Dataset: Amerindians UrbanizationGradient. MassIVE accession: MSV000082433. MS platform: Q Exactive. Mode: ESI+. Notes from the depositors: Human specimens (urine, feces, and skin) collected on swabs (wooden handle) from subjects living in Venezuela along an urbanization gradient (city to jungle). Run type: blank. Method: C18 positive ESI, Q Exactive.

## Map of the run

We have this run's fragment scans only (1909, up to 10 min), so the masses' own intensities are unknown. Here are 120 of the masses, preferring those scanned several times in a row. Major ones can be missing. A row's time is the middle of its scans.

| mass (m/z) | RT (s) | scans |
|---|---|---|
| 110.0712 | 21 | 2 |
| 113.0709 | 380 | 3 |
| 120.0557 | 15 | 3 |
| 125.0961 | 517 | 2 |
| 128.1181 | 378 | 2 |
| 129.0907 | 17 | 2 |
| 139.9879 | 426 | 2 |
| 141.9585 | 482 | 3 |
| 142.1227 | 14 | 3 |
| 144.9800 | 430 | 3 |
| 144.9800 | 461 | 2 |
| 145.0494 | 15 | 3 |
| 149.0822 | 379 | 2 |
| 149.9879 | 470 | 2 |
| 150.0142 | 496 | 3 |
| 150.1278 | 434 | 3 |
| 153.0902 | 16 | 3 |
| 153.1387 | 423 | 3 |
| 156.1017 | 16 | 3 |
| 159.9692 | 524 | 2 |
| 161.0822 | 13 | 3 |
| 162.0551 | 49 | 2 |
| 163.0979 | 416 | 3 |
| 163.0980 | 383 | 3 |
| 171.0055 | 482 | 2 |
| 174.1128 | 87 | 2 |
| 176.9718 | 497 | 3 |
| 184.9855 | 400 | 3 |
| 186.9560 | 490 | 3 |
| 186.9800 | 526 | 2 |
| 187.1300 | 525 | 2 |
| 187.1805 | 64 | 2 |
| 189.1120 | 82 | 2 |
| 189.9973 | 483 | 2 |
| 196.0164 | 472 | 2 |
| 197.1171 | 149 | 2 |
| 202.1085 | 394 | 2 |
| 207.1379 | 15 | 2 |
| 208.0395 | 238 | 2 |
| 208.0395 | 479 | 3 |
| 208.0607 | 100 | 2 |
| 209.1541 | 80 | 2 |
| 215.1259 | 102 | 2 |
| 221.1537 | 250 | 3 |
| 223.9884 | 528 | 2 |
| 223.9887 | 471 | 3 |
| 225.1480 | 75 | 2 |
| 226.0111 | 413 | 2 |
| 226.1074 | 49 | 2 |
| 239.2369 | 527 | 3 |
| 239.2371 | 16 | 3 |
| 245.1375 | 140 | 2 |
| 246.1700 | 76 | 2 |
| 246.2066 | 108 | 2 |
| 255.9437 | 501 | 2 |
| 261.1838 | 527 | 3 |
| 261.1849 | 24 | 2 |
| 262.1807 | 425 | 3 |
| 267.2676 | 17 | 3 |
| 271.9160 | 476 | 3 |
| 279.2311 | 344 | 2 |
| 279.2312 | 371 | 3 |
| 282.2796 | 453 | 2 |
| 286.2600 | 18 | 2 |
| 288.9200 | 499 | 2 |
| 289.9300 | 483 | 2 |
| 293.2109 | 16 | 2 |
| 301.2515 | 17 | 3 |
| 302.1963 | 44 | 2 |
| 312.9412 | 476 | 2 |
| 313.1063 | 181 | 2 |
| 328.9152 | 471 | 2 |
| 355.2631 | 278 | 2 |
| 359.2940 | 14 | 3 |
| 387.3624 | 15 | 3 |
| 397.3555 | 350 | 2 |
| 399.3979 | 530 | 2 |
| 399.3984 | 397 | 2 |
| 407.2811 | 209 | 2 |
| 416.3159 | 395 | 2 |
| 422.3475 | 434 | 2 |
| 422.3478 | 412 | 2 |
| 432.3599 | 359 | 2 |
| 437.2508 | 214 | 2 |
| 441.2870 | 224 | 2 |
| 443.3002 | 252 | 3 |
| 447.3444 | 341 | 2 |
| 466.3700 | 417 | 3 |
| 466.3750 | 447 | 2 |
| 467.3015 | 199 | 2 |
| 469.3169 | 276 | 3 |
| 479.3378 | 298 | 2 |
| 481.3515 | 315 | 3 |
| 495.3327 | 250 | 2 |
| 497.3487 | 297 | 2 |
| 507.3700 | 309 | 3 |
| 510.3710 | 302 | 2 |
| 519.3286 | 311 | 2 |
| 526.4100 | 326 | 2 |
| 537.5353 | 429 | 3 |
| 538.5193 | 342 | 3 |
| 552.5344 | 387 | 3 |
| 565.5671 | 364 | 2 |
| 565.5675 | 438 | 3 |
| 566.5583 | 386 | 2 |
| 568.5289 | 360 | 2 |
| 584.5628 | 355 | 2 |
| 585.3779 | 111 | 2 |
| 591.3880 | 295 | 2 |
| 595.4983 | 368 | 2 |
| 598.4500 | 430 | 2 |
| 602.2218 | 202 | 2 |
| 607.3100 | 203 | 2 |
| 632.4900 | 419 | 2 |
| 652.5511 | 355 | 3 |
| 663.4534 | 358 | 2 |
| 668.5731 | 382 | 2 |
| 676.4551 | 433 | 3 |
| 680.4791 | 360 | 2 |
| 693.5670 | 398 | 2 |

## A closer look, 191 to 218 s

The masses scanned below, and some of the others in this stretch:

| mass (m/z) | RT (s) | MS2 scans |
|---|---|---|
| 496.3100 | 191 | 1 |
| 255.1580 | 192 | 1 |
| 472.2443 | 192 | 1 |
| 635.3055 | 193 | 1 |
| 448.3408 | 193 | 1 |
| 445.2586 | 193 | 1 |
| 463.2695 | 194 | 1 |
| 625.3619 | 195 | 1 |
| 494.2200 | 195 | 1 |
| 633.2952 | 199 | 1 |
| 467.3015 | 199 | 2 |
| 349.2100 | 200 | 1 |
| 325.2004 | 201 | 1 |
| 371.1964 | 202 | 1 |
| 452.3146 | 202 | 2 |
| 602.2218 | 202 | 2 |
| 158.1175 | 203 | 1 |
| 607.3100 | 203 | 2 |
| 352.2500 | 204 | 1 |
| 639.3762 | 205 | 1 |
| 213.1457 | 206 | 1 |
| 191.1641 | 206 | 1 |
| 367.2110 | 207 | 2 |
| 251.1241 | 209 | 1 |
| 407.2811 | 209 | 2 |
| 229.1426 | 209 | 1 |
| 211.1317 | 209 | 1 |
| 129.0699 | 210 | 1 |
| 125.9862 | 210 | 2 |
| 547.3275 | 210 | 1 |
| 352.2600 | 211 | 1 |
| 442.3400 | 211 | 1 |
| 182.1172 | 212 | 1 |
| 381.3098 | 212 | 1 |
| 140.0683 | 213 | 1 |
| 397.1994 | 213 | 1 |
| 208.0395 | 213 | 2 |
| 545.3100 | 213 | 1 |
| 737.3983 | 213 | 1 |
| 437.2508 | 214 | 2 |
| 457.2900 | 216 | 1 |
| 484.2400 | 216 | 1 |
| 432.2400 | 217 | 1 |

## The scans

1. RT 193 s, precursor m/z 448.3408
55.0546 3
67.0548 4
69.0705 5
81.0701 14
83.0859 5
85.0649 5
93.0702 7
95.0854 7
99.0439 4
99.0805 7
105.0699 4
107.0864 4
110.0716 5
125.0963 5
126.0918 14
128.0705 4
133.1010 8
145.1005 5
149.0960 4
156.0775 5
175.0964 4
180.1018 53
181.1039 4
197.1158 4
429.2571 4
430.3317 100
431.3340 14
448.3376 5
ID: Assigned product ions: 430.3317 C27H44NO3+, 180.1018 C10H14NO2+, 133.1010 C10H13+, 126.0918 C7H12NO+, 95.0854 C7H11+, 81.0701 C6H9+. Ion formula probably C27H46NO4+. Estimated probability 0.50.

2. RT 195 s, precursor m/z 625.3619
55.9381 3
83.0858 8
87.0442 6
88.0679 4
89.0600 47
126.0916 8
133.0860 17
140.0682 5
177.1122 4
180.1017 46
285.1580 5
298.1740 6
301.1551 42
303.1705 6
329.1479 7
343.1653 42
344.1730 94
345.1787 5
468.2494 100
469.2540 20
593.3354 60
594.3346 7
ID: Precursor loses CH4O to 593.3354. Ion C34H49N4O7+, likely [M+H]+ of C34H48N4O7; structure open. A better scan would help confirm this. Estimated probability 0.82.

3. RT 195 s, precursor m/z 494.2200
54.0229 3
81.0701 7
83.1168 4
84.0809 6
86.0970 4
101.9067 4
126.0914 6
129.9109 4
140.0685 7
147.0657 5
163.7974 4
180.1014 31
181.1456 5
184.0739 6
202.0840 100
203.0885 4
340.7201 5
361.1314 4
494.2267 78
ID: By mass alone: 84.0809 C5H10N+, 81.0701 C6H9+. Formula: undetermined. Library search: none.

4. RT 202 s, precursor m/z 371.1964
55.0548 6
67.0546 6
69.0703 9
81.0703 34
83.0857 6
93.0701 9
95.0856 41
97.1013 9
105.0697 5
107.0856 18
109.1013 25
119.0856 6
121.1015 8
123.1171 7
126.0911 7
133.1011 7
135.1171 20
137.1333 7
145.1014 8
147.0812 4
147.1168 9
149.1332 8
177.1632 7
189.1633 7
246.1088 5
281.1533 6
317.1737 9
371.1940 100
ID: Formula candidates: C21H27N2O4+ 0.63. The first would be C21H26N2O4 as [M+H]+. If C21H27N2O4+: fragments: 135.1171 C10H15+, 109.1013 C8H13+, 95.0856 C7H11+, 81.0703 C6H9+. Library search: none.

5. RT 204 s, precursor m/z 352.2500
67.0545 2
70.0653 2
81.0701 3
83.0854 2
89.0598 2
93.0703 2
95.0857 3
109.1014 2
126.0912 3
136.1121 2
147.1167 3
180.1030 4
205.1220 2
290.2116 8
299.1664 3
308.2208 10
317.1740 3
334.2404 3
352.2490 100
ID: Precursor loses H2O to 334.2404. Ion formula probably C20H34NO4+. The call may need more than this one scan. Estimated probability 0.62.

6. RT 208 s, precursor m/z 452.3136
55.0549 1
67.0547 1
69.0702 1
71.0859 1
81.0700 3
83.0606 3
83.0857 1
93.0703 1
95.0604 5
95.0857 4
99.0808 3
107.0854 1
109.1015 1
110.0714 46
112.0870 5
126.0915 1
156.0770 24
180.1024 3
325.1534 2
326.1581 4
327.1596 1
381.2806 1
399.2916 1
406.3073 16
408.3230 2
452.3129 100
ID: Fragment formulas: 156.0770 C6H10N3O2+, 110.0714 C5H8N3+. Ion C24H42N3O5+, likely [M+H]+ of C24H41N3O5; structure open. Estimated probability 0.91.
Possible structures for C24H41N3O5 [M+H]+ (probability):
  O=C(O)CCCCCCCCCCCCCCCCC(=O)NC(Cc1cnc[nH]1)C(=O)O (in silico): 0.12
  O=C(CCCCCCCC1OC1CCCCCCCCO)NC(Cc1cnc[nH]1)C(=O)O (in silico): 0.04
  not listed: 0.84

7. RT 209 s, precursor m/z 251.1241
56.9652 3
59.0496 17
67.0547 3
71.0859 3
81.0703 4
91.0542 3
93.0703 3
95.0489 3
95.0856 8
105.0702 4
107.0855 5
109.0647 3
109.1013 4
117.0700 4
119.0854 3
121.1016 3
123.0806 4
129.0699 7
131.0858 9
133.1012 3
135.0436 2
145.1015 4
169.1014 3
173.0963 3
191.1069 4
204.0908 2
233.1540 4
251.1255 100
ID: Ion formula probably C12H20NaO4+. The call may need more than this one scan. Estimated probability 0.50.

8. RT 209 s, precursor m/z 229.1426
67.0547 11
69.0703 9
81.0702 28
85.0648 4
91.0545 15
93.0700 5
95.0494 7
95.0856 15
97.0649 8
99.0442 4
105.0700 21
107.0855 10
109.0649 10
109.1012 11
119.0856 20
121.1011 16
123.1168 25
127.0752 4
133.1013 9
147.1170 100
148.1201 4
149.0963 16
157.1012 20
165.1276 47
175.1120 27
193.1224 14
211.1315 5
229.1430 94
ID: Fragments: 175.1120 C12H15O+, 165.1276 C11H17O+, 147.1170 C11H15+, 81.0702 C6H9+. [M+H]+ of C12H20O4. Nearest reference: FA 12:2;O2; the fit is partial. Only the carbons, unsaturation and extra oxygens of the chain are known.

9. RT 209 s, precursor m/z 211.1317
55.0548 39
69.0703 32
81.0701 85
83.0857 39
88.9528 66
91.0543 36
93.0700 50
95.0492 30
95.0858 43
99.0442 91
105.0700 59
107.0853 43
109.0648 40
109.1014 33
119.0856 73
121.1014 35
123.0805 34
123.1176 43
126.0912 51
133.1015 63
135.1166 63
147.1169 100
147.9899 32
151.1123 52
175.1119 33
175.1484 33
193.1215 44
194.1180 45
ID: Comes out with scan 8, and together they fit one molecule, C12H20O4, as [M+H]+ there and [M+H-H2O]+ here. From this scan alone: Precursor loses H2O to 193.1215, 2 H2O to 175.1119, CH2O2 + H2O to 147.1169. By mass alone: 147.1169 C11H15+, 135.1166 C10H15+, 133.1015 C10H13+, 119.0856 C9H11+, 81.0701 C6H9+. Formula: undetermined. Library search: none.

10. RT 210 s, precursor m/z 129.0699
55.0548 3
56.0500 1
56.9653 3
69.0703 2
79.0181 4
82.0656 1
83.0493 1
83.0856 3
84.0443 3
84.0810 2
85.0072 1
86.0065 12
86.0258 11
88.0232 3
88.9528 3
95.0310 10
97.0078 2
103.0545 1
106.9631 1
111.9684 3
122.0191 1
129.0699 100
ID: By mass alone: 55.0548 C4H7+. Formula: undetermined. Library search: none.

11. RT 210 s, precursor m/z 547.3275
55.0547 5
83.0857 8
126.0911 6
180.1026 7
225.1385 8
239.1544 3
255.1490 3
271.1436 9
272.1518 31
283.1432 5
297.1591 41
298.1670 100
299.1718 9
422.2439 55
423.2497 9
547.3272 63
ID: Ion formula probably C32H43N4O4+. A better scan would help confirm this. Estimated probability 0.68.

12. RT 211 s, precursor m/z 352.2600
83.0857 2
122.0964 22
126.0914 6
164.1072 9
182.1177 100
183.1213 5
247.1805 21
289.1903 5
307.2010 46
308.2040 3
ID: Precursor loses C2H7N to 307.2010. Fragments: 307.2010 C17H27N2O3+, 247.1805 C15H23N2O+, 182.1177 C10H16NO2+, 122.0964 C8H12N+. Ion formula probably C19H34N3O3+. Estimated probability 0.82.

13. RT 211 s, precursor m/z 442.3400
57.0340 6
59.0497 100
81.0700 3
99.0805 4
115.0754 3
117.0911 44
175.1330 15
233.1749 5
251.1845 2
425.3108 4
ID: Assigned ions: 233.1749 C12H25O4+, 175.1330 C9H19O3+, 117.0911 C6H13O2+, 99.0805 C6H11O+, 59.0497 C3H7O+, 57.0340 C3H5O+. Likely PPG (7), CC(O)COC(C)COC(C)COC(C)COC(C)COC(C)COC(C)CO (C21H44O8, [M+NH4]+). Estimated probability 0.86.
Possible structures for C21H44O8 [M+NH4]+ (probability):
  PPG (7), CC(O)COC(C)COC(C)COC(C)COC(C)COC(C)COC(C)CO: 0.86
  CC(O)COCC(C)OCC(C)OCC(C)OCC(C)OCC(C)OCC(C)O: 0.03
  not listed: 0.11

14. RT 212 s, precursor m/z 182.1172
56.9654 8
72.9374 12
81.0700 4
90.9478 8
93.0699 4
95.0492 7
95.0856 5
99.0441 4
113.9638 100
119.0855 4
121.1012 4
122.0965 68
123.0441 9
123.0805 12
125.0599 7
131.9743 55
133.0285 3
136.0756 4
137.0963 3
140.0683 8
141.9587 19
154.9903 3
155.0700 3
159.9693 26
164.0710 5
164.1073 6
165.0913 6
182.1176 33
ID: Precursor loses C2H4O2 to 122.0965. Assigned product ions: 164.1073 C10H14NO+, 125.0599 C7H9O2+, 123.0805 C8H11O+, 123.0441 C7H7O2+, 122.0965 C8H12N+, 95.0492 C6H7O+. Ion C10H16NO2+, likely [M+H]+ of C10H15NO2; structure open. Much of the strong signal is not assigned to this ion.

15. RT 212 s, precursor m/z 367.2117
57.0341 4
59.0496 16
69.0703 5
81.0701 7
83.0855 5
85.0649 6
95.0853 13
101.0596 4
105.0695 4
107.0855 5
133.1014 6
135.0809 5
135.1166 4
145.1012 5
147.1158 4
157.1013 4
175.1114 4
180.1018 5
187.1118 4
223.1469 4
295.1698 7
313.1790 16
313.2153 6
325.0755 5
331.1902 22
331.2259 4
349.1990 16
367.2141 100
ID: Precursor loses 2 H2O to 331.1902, 3 H2O to 313.1790. Assigned ions: 331.1902 C20H27O4+, 313.1790 C20H25O3+, 95.0853 C7H11+, 59.0496 C3H7O+. Ion C20H31O6+, likely [M+H]+ of C20H30O6; structure open. Estimated probability 0.82.

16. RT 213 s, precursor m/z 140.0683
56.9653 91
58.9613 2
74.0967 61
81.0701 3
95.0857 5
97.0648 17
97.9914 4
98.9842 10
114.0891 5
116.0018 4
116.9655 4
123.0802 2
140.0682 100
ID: Ion formula probably C5H11NNaO2+. The call may need more than this one scan. Much of the strong signal is not assigned to this ion.

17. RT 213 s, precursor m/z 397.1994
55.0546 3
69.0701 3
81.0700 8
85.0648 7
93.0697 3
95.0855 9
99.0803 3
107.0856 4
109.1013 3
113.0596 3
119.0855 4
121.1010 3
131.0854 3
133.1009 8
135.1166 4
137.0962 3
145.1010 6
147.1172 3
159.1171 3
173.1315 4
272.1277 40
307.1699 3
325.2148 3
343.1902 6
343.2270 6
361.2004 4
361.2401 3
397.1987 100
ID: Ion formula probably C22H30NaO5+. Another ion of the same compound would help confirm this.

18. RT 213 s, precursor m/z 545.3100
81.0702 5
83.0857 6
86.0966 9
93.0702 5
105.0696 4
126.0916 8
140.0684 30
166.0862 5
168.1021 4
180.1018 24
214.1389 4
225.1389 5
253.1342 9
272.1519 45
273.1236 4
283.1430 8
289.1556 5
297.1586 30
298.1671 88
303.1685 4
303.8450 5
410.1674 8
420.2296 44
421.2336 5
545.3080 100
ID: By mass alone: 126.0916 C7H12NO+, 93.0702 C7H9+, 86.0966 C5H12N+, 83.0857 C6H11+, 81.0702 C6H9+. Formula: undetermined. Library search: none.

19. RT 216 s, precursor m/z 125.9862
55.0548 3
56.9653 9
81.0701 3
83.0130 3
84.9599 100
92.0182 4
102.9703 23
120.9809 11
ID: Likely calcium adduct ion: CaC3H4NO2+. Estimated probability 0.65.

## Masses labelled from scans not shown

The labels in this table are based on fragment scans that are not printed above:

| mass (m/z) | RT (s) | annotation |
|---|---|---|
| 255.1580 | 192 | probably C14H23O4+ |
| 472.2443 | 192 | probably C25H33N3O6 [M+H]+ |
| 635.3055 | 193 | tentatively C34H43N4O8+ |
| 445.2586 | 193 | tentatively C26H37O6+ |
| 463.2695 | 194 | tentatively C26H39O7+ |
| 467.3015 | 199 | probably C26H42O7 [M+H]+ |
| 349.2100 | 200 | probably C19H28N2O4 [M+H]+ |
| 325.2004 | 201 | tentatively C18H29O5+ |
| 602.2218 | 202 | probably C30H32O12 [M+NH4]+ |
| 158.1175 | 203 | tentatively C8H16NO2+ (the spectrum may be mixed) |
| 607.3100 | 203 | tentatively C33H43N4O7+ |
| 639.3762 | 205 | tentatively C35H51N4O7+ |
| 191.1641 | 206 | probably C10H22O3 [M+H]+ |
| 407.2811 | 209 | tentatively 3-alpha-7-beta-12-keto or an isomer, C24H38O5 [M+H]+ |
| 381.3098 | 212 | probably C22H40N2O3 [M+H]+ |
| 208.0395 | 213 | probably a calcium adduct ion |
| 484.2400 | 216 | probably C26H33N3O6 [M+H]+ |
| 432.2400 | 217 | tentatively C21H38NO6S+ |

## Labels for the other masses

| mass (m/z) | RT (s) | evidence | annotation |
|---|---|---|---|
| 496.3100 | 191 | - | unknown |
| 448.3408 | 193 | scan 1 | tentatively C27H46NO4+ |
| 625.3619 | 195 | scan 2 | probably C34H48N4O7 [M+H]+ |
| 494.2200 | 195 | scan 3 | unknown |
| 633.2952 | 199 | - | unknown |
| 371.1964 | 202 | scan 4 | unknown |
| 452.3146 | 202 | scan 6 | probably C24H41N3O5 [M+H]+ |
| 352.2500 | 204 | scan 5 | tentatively C20H34NO4+ |
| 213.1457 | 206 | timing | probably [M+Na]+ of the molecule that gives 191.1641 (C10H22O3) |
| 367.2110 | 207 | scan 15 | probably C20H30O6 [M+H]+ |
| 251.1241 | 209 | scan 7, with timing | probably [M+Na]+ of the molecule that gives 229.1426 (tentatively FA 12:2;O2 or an isomer) |
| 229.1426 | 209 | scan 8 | tentatively FA 12:2;O2 or an isomer, C12H20O4 [M+H]+ |
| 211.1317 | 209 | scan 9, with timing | probably [M+H-H2O]+ of the molecule that gives 229.1426 (tentatively FA 12:2;O2 or an isomer) |
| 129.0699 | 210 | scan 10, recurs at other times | unknown (perhaps background, or a peak's tail) |
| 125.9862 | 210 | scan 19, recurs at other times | probably a calcium adduct ion (perhaps background, or a peak's tail) |
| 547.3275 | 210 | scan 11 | tentatively C32H43N4O4+ |
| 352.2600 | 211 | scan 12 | tentatively C19H34N3O3+ |
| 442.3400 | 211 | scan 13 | likely PPG (7), C21H44O8 [M+NH4]+, usually a lab contaminant |
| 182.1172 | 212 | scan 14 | probably C10H15NO2 [M+H]+ (the spectrum may be mixed) |
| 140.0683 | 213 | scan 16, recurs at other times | tentatively C5H11NNaO2+ (the spectrum may be mixed) (perhaps background, or a peak's tail) |
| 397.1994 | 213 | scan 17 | tentatively C22H30NaO5+ |
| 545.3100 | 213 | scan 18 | unknown |
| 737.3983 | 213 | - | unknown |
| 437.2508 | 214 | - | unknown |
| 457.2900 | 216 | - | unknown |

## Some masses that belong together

- At 206 s, 2 masses probably come from one molecule, C10H22O3: 191.1641 [M+H]+ and 213.1457 [M+Na]+.
- At 209 s, 3 masses probably come from one molecule, tentatively FA 12:2;O2 or an isomer (C12H20O4): 229.1426 [M+H]+, 251.1241 [M+Na]+ and 211.1317 [M+H-H2O]+.